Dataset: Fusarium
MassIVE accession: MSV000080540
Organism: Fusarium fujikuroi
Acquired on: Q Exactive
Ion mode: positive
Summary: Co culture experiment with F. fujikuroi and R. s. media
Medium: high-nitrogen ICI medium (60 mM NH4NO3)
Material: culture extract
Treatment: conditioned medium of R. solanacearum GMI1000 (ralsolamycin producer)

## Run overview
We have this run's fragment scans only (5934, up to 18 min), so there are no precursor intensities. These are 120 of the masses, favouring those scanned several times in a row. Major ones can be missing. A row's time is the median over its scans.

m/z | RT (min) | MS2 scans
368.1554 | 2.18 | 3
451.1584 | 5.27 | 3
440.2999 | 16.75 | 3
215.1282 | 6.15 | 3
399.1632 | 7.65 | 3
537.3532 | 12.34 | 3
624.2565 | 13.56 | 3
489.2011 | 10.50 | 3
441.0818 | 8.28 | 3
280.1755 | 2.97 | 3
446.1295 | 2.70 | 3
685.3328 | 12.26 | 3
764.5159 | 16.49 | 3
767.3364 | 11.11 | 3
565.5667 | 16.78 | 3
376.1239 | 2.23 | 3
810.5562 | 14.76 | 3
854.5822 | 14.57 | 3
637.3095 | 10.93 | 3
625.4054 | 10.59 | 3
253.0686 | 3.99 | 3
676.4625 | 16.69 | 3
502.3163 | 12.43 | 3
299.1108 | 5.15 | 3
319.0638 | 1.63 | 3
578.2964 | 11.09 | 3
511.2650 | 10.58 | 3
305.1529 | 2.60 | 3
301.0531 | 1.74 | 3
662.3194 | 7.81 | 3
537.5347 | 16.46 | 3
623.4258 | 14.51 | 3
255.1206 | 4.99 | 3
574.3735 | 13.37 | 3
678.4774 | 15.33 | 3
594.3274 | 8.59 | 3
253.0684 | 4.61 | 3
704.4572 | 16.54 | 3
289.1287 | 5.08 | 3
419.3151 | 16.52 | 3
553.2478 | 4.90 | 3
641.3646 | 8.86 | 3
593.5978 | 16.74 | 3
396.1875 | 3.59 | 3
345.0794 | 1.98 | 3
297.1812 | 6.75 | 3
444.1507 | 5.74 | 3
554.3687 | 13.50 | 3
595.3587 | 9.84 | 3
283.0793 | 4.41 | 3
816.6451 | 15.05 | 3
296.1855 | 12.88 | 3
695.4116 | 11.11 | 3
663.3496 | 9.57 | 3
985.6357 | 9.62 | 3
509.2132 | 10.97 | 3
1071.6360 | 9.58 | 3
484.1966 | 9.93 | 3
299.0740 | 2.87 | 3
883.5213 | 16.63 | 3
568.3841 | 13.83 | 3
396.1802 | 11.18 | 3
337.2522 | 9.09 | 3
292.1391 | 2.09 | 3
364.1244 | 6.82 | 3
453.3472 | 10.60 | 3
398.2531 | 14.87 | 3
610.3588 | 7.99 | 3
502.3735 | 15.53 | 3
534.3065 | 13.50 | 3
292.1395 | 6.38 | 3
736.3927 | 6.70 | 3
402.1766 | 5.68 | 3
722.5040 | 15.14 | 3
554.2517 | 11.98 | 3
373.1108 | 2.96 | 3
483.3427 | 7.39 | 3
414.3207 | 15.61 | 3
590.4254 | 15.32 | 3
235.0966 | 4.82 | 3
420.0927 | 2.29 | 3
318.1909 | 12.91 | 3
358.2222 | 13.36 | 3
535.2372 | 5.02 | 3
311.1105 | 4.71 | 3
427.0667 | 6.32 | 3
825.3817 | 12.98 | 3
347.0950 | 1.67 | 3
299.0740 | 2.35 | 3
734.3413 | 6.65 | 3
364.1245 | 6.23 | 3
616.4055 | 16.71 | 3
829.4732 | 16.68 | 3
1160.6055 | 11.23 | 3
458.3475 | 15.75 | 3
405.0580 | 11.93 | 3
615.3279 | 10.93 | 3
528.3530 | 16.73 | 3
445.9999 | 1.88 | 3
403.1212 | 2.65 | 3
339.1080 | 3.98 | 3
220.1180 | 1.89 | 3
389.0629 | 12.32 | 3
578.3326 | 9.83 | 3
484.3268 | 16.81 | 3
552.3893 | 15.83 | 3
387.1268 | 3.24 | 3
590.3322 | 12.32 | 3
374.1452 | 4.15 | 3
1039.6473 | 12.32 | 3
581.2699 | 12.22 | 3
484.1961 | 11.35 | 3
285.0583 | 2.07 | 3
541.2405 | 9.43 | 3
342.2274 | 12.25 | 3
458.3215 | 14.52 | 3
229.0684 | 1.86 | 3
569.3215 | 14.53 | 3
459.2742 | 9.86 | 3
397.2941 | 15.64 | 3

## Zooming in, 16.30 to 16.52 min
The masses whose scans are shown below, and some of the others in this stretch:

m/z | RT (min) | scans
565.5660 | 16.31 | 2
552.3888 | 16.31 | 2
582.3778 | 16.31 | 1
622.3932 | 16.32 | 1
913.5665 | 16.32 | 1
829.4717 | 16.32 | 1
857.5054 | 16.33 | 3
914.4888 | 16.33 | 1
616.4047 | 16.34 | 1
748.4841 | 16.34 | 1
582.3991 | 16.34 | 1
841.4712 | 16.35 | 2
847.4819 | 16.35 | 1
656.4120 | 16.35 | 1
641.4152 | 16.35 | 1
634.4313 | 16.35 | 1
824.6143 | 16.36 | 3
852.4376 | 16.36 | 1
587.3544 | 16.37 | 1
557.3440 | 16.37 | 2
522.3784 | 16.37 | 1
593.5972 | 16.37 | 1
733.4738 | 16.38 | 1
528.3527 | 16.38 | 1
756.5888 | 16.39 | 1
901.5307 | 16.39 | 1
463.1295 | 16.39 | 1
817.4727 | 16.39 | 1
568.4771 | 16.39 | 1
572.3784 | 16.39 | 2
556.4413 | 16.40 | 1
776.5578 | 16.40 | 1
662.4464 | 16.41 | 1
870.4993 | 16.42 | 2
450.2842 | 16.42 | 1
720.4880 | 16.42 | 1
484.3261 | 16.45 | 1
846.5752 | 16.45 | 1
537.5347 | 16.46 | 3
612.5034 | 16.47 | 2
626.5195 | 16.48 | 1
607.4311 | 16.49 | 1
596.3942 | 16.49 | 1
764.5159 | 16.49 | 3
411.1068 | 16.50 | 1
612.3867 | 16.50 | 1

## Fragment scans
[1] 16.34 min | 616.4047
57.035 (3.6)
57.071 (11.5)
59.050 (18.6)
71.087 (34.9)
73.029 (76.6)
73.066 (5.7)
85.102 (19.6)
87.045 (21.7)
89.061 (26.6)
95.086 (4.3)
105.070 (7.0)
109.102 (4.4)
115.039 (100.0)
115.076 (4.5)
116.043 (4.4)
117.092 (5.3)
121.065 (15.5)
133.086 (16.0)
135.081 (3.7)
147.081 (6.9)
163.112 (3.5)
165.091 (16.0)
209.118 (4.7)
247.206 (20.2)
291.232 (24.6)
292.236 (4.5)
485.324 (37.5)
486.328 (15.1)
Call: Ion C32H58NO10+, likely [M+NH4]+ of C32H54O10; structure open. Estimated probability 0.90.
Peak formulas, by exact mass: 57.071 C4H9+ | 59.050 C3H7O+ | 71.087 C5H11+ | 73.029 C3H5O2+ | 73.066 C4H9O+ | 85.102 C6H13+ | 87.045 C4H7O2+ | 89.061 C4H9O2+ | 95.086 C7H11+ | 105.070 C8H9+ | 109.102 C8H13+ | 115.039 C5H7O3+ | 115.076 C6H11O2+ | 117.092 C6H13O2+ | 121.065 C8H9O+ | 133.086 C6H13O3+ | 147.081 C10H11O+ | 165.091 C10H13O2+ | 209.118 C12H17O3+ | 247.206 C17H27O+ | 291.232 C19H31O2+

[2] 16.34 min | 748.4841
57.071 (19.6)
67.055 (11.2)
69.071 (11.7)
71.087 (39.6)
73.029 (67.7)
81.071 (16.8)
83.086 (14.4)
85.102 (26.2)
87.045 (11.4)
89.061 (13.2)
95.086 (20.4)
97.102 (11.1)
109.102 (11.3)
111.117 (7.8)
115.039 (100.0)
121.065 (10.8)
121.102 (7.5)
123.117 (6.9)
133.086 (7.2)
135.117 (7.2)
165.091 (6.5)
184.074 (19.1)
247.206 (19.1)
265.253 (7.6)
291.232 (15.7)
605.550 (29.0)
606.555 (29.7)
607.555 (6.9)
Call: Small ions: 135.117 C10H15+, 133.086 C6H13O3+, 123.117 C9H15+, 121.102 C9H13+, 121.065 C8H9O+, 115.039 C5H7O3+, 111.117 C8H15+, 109.102 C8H13+, 97.102 C7H13+, 95.086 C7H11+, 89.061 C4H9O2+, 87.045 C4H7O2+, 85.102 C6H13+, 83.086 C6H11+, 81.071 C6H9+.

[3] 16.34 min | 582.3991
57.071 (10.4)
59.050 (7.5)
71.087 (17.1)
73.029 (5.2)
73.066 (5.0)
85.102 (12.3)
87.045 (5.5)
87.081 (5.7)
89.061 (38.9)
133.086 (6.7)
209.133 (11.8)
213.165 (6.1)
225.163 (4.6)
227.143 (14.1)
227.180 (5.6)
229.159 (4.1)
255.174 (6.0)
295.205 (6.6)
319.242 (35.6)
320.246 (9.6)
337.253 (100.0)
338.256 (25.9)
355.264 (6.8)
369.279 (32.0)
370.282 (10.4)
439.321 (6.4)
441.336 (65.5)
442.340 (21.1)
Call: Small ions: 133.086 C6H13O3+, 89.061 C4H9O2+, 87.081 C5H11O+, 87.045 C4H7O2+, 85.102 C6H13+.

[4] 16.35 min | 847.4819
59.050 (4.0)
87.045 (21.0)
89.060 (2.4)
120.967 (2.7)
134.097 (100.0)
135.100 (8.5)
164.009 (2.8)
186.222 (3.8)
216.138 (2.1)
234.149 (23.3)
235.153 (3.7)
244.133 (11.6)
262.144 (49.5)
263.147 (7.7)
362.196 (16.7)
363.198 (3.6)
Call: Small ions: 134.097 C9H12N+, 87.045 C4H7O2+.

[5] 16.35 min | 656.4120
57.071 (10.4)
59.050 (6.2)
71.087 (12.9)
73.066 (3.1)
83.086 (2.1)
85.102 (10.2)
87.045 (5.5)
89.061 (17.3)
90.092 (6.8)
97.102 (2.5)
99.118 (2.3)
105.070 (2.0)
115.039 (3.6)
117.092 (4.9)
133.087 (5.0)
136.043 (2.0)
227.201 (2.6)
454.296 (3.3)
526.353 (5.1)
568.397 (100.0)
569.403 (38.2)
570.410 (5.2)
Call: Tentative composition C36H59NNaO8+. Another ion of the same compound would help confirm this. Estimated probability 0.77.
Peak formulas, by exact mass: 57.071 C4H9+ | 59.050 C3H7O+ | 71.087 C5H11+ | 85.102 C6H13+ | 87.045 C4H7O2+ | 90.092 C4H12NO+ | 117.092 C6H13O2+ | 568.397 C33H55NNaO5+ (C3H4O3 lost)

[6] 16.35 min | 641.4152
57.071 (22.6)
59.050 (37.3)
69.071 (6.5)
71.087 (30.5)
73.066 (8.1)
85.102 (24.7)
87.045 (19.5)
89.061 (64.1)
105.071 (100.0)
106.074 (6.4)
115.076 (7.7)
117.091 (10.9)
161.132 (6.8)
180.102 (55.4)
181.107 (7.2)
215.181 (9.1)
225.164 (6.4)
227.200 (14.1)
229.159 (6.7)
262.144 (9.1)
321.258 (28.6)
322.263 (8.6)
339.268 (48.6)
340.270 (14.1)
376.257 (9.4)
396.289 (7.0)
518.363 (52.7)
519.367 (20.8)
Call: Small ions: 161.132 C12H17+, 117.091 C6H13O2+, 115.076 C6H11O2+, 105.071 C8H9+, 89.061 C4H9O2+, 87.045 C4H7O2+, 85.102 C6H13+, 69.071 C5H9+.

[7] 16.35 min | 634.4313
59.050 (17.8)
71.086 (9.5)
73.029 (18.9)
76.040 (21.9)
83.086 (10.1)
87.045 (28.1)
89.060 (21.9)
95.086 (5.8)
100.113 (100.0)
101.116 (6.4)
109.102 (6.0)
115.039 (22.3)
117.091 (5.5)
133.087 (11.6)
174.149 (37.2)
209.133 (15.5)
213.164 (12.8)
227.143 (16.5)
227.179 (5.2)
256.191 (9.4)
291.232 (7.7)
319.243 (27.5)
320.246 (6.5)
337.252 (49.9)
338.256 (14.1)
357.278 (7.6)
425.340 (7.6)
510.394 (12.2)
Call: Tentative composition C36H60NO8+. Estimated probability 0.77.
Peak formulas, by exact mass: 59.050 C3H7O+ | 71.086 C5H11+ | 73.029 C3H5O2+ | 76.040 C2H6NO2+ | 83.086 C6H11+ | 87.045 C4H7O2+ | 95.086 C7H11+ | 100.113 C6H14N+ | 109.102 C8H13+ | 115.039 C5H7O3+ | 117.091 C6H13O2+ | 174.149 C9H20NO2+ | 209.133 C16H17+ | 213.164 C16H21+ | 227.143 C16H19O+ | 227.179 C17H23+ | 256.191 C14H26NO3+ | 291.232 C19H31O2+ | 319.243 C24H31+

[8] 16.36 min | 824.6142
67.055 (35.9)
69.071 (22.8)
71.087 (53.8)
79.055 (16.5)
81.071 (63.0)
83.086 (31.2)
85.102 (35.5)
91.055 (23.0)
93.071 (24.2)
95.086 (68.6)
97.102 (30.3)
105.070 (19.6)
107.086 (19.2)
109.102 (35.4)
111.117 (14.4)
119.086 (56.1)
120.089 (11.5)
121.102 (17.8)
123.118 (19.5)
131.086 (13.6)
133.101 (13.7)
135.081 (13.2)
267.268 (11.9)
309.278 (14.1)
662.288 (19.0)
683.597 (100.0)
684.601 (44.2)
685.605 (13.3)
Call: Composition C47H87NO8P+; not identified further. Estimated probability 0.99. Likely class: Glycerophospholipids.
Peak formulas, by exact mass: 67.055 C5H7+ | 69.071 C5H9+ | 71.087 C5H11+ | 79.055 C6H7+ | 81.071 C6H9+ | 83.086 C6H11+ | 85.102 C6H13+ | 91.055 C7H7+ | 93.071 C7H9+ | 95.086 C7H11+ | 97.102 C7H13+ | 105.070 C8H9+ | 107.086 C8H11+ | 109.102 C8H13+ | 111.117 C8H15+ | 119.086 C9H11+ | 121.102 C9H13+ | 123.118 C9H15+ | 131.086 C10H11+ | 133.101 C10H13+ | 135.081 C9H11O+ | 267.268 C18H35O+ | 683.597 C45H79O4+ (C2H8NO4P lost)

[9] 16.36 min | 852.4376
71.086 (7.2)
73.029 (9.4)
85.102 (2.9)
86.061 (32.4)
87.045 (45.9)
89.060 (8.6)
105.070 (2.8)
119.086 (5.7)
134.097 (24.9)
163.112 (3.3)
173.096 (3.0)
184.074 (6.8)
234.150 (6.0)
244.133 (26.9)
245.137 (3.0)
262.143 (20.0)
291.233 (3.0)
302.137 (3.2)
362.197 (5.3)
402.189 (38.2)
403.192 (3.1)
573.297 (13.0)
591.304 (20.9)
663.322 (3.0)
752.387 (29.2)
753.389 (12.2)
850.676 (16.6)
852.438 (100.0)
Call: Small ions: 134.097 C9H12N+, 119.086 C9H11+, 105.070 C8H9+, 89.060 C4H9O2+, 87.045 C4H7O2+, 86.061 C4H8NO+, 85.102 C6H13+, 71.086 C5H11+.

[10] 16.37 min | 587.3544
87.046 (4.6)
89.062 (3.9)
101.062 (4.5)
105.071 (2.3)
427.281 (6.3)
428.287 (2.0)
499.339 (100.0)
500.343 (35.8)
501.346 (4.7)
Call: Tentative composition C32H52NaO8+. Estimated probability 0.58.
Peak formulas, by exact mass: 499.339 C29H48NaO5+ (C3H4O3 lost)

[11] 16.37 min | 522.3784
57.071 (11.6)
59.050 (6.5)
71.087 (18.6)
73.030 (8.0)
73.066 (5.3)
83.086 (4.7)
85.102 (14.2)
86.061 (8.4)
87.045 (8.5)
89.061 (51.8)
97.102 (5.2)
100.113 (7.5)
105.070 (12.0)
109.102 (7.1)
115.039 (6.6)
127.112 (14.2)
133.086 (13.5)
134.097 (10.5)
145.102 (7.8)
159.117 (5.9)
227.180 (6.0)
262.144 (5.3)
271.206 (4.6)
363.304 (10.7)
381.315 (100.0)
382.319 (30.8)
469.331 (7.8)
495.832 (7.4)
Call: Ion C30H52NO6+, likely [M+NH4]+ of C30H48O6; structure open. Estimated probability 0.73.
Peak formulas, by exact mass: 57.071 C4H9+ | 59.050 C3H7O+ | 71.087 C5H11+ | 73.030 C3H5O2+ | 73.066 C4H9O+ | 83.086 C6H11+ | 85.102 C6H13+ | 87.045 C4H7O2+ | 97.102 C7H13+ | 105.070 C8H9+ | 109.102 C8H13+ | 115.039 C5H7O3+ | 127.112 C8H15O+ | 145.102 C11H13+ | 159.117 C12H15+ | 227.180 C17H23+ | 262.144 C15H20NO3+ | 271.206 C19H27O+ | 381.315 C27H41O+ | 469.331 C30H45O4+ (2 H2O + NH3 lost)

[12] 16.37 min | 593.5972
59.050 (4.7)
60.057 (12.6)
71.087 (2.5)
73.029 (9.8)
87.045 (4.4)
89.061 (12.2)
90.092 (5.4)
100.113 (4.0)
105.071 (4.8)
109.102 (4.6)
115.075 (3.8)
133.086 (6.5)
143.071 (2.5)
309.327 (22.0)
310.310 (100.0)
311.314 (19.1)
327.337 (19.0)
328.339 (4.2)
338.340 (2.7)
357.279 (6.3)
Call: Composition C38H77N2O2+; not identified further.

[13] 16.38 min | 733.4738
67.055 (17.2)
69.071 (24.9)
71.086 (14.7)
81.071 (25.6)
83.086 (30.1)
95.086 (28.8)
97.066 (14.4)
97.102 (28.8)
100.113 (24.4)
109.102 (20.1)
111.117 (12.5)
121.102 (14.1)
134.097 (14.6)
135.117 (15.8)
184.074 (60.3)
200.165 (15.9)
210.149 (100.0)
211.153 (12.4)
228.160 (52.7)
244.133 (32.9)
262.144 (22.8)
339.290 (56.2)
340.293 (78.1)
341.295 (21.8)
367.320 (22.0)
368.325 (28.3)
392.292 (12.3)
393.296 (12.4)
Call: Small ions: 135.117 C10H15+, 134.097 C9H12N+, 121.102 C9H13+, 111.117 C8H15+, 109.102 C8H13+, 100.113 C6H14N+, 97.102 C7H13+, 97.066 C6H9O+, 95.086 C7H11+, 83.086 C6H11+, 81.071 C6H9+, 71.086 C5H11+, 67.055 C5H7+.

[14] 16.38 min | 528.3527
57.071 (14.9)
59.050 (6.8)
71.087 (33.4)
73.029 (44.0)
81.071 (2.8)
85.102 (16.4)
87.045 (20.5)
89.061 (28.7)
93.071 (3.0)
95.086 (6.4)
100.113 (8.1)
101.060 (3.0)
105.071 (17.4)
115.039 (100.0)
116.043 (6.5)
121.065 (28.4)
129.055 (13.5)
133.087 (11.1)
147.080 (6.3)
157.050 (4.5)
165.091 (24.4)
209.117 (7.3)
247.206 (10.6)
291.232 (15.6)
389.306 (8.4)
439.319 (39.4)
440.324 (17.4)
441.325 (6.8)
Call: Ion C28H50NO8+, likely [M+NH4]+ of C28H46O8; structure open. Estimated probability 0.92.
Peak formulas, by exact mass: 57.071 C4H9+ | 59.050 C3H7O+ | 71.087 C5H11+ | 73.029 C3H5O2+ | 85.102 C6H13+ | 87.045 C4H7O2+ | 95.086 C7H11+ | 105.071 C8H9+ | 115.039 C5H7O3+ | 121.065 C8H9O+ | 129.055 C6H9O3+ | 147.080 C10H11O+ | 157.050 C7H9O4+ | 165.091 C10H13O2+ | 209.117 C12H17O3+ | 247.206 C17H27O+ | 291.232 C19H31O2+ | 389.306 C25H41O3+ (C3H9NO5 lost)

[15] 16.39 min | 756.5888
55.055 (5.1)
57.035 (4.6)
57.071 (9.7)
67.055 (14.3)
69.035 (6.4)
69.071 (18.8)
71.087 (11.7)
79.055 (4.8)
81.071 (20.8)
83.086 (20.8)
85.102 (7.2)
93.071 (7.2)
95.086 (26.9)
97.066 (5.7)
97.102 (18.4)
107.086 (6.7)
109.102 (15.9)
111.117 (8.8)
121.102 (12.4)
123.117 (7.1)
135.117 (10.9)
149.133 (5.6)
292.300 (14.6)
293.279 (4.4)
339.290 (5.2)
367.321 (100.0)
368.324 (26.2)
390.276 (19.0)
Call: Ion C43H83NO7P+, likely [M+H]+ of C43H82NO7P; structure open. Estimated probability 0.98.
Peak formulas, by exact mass: 55.055 C4H7+ | 57.035 C3H5O+ | 57.071 C4H9+ | 67.055 C5H7+ | 69.035 C4H5O+ | 69.071 C5H9+ | 71.087 C5H11+ | 79.055 C6H7+ | 81.071 C6H9+ | 83.086 C6H11+ | 85.102 C6H13+ | 93.071 C7H9+ | 95.086 C7H11+ | 97.066 C6H9O+ | 97.102 C7H13+ | 107.086 C8H11+ | 109.102 C8H13+ | 111.117 C8H15+ | 121.102 C9H13+ | 123.117 C9H15+ | 135.117 C10H15+ | 149.133 C11H17+ | 292.300 C20H38N+ | 339.290 C21H39O3+ | 367.321 C23H43O3+ | 390.276 C20H41NO4P+

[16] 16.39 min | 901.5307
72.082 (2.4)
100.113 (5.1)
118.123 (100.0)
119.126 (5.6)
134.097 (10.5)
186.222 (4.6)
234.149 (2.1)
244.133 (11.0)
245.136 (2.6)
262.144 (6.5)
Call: Small ions: 134.097 C9H12N+, 118.123 C6H16NO+, 100.113 C6H14N+.

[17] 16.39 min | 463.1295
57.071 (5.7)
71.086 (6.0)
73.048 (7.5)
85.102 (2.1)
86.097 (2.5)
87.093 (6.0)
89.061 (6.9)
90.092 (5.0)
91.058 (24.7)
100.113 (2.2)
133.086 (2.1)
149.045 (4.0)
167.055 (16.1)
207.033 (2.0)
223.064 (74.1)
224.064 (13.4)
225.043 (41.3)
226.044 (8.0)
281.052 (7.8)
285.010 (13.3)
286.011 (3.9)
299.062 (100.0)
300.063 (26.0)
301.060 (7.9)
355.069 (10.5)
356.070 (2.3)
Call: Likely siloxane background ion. Estimated probability 0.92.

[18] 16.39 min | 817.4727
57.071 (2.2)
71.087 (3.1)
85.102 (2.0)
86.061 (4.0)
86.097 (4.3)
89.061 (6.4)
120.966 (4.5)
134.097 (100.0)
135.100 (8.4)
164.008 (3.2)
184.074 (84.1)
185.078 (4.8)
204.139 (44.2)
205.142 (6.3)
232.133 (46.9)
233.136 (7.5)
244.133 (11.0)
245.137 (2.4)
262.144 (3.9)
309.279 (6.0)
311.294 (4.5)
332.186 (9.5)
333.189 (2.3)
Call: Small ions: 134.097 C9H12N+, 89.061 C4H9O2+.

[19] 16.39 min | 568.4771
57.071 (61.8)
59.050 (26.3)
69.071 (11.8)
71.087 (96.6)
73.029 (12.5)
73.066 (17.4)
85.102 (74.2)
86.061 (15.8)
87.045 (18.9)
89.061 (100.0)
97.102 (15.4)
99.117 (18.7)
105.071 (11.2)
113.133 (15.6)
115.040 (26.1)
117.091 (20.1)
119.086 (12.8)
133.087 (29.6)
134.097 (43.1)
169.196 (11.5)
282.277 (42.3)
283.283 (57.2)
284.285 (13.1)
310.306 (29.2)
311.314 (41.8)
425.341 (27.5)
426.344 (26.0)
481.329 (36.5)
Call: Composition C30H66NO8+; not identified further. Estimated probability 0.94. Likely class: Organooxygen compounds.
Peak formulas, by exact mass: 57.071 C4H9+ | 59.050 C3H7O+ | 69.071 C5H9+ | 71.087 C5H11+ | 73.029 C3H5O2+ | 73.066 C4H9O+ | 85.102 C6H13+ | 87.045 C4H7O2+ | 97.102 C7H13+ | 99.117 C7H15+ | 105.071 C8H9+ | 113.133 C8H17+ | 115.040 C5H7O3+ | 117.091 C6H13O2+ | 119.086 C9H11+ | 169.196 C12H25+

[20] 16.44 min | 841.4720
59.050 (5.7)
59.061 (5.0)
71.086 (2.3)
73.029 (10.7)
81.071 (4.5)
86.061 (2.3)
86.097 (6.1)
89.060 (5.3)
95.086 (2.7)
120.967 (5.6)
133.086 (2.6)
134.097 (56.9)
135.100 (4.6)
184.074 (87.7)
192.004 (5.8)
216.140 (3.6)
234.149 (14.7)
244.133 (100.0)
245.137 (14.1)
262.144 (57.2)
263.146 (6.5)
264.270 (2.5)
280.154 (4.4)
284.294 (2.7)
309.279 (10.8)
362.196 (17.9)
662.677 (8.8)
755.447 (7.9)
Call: Small ions: 134.097 C9H12N+, 89.060 C4H9O2+, 86.097 C5H12N+.

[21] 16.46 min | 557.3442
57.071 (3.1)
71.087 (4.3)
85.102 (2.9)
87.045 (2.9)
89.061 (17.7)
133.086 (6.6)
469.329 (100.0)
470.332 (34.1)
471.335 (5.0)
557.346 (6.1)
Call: Tentative composition C31H50NaO7+. Another ion of the same compound would help confirm this. Estimated probability 0.60.
Peak formulas, by exact mass: 71.087 C5H11+ | 469.329 C28H46NaO4+ (C3H4O3 lost) | 557.346 precursor

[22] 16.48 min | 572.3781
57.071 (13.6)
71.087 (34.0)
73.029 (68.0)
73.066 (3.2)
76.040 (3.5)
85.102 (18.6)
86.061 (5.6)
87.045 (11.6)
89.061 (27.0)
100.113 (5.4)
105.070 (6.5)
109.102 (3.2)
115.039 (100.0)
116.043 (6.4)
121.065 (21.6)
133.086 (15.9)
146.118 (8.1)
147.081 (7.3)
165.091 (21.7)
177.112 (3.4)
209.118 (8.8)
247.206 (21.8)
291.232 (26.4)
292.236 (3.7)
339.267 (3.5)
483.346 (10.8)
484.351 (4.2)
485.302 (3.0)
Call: Ion C30H54NO9+, likely [M+NH4]+ of C30H50O9; structure open. Estimated probability 0.91.
Peak formulas, by exact mass: 57.071 C4H9+ | 71.087 C5H11+ | 73.029 C3H5O2+ | 85.102 C6H13+ | 87.045 C4H7O2+ | 89.061 C4H9O2+ | 105.070 C8H9+ | 115.039 C5H7O3+ | 121.065 C8H9O+ | 133.086 C6H13O3+ | 147.081 C10H11O+ | 165.091 C10H13O2+ | 209.118 C12H17O3+ | 247.206 C17H27O+ | 291.232 C19H31O2+

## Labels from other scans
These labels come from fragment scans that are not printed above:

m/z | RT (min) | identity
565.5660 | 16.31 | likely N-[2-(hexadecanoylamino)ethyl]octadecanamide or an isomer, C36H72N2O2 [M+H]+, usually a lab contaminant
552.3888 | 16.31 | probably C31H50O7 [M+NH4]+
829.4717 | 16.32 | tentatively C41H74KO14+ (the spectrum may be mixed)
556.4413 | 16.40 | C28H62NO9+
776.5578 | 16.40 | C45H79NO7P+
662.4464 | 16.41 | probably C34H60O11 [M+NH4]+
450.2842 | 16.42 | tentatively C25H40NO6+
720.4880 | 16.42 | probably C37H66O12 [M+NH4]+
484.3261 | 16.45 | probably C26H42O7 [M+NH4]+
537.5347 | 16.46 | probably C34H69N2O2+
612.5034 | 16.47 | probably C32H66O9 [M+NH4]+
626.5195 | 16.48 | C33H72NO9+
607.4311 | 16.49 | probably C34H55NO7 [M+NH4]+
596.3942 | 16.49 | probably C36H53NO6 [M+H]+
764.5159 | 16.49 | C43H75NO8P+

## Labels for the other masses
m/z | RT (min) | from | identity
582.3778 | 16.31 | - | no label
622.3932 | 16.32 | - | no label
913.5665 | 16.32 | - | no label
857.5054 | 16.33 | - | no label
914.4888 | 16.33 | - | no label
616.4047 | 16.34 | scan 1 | probably C32H54O10 [M+NH4]+
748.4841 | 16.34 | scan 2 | no label
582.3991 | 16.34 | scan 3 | no label
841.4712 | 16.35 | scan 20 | no label
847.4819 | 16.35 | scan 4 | no label
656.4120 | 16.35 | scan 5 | tentatively C36H59NNaO8+
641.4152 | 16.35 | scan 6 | no label
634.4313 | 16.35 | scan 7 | tentatively C36H60NO8+
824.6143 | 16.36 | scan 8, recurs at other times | C47H87NO8P+ (perhaps background, or a peak's tail)
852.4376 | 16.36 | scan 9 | no label
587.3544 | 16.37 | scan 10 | tentatively C32H52NaO8+
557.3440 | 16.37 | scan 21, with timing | probably [M+Na]+ of the molecule that gives 552.3888 (C31H50O7)
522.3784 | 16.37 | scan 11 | probably C30H48O6 [M+NH4]+
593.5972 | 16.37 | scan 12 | probably C38H77N2O2+
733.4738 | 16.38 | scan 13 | no label
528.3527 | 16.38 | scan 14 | probably C28H46O8 [M+NH4]+
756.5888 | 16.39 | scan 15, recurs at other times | probably C43H82NO7P [M+H]+ (perhaps background, or a peak's tail)
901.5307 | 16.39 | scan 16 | no label
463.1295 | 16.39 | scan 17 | probably a siloxane background ion
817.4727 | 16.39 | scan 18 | no label
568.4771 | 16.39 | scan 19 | C30H66NO8+
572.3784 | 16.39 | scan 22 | probably C30H50O9 [M+NH4]+, in a PEG-type series, so probably a contaminant
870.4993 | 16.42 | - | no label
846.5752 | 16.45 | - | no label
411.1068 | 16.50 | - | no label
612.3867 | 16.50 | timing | probably [M+Na]+ of the molecule that gives 607.4311 (C34H55NO7)

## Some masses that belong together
- At 16.31 min, 2 masses probably come from one molecule, C31H50O7: 552.3888 [M+NH4]+ and 557.3440 [M+Na]+.
- At 16.49 min, 2 masses probably come from one molecule, C34H55NO7: 607.4311 [M+NH4]+ and 612.3867 [M+Na]+.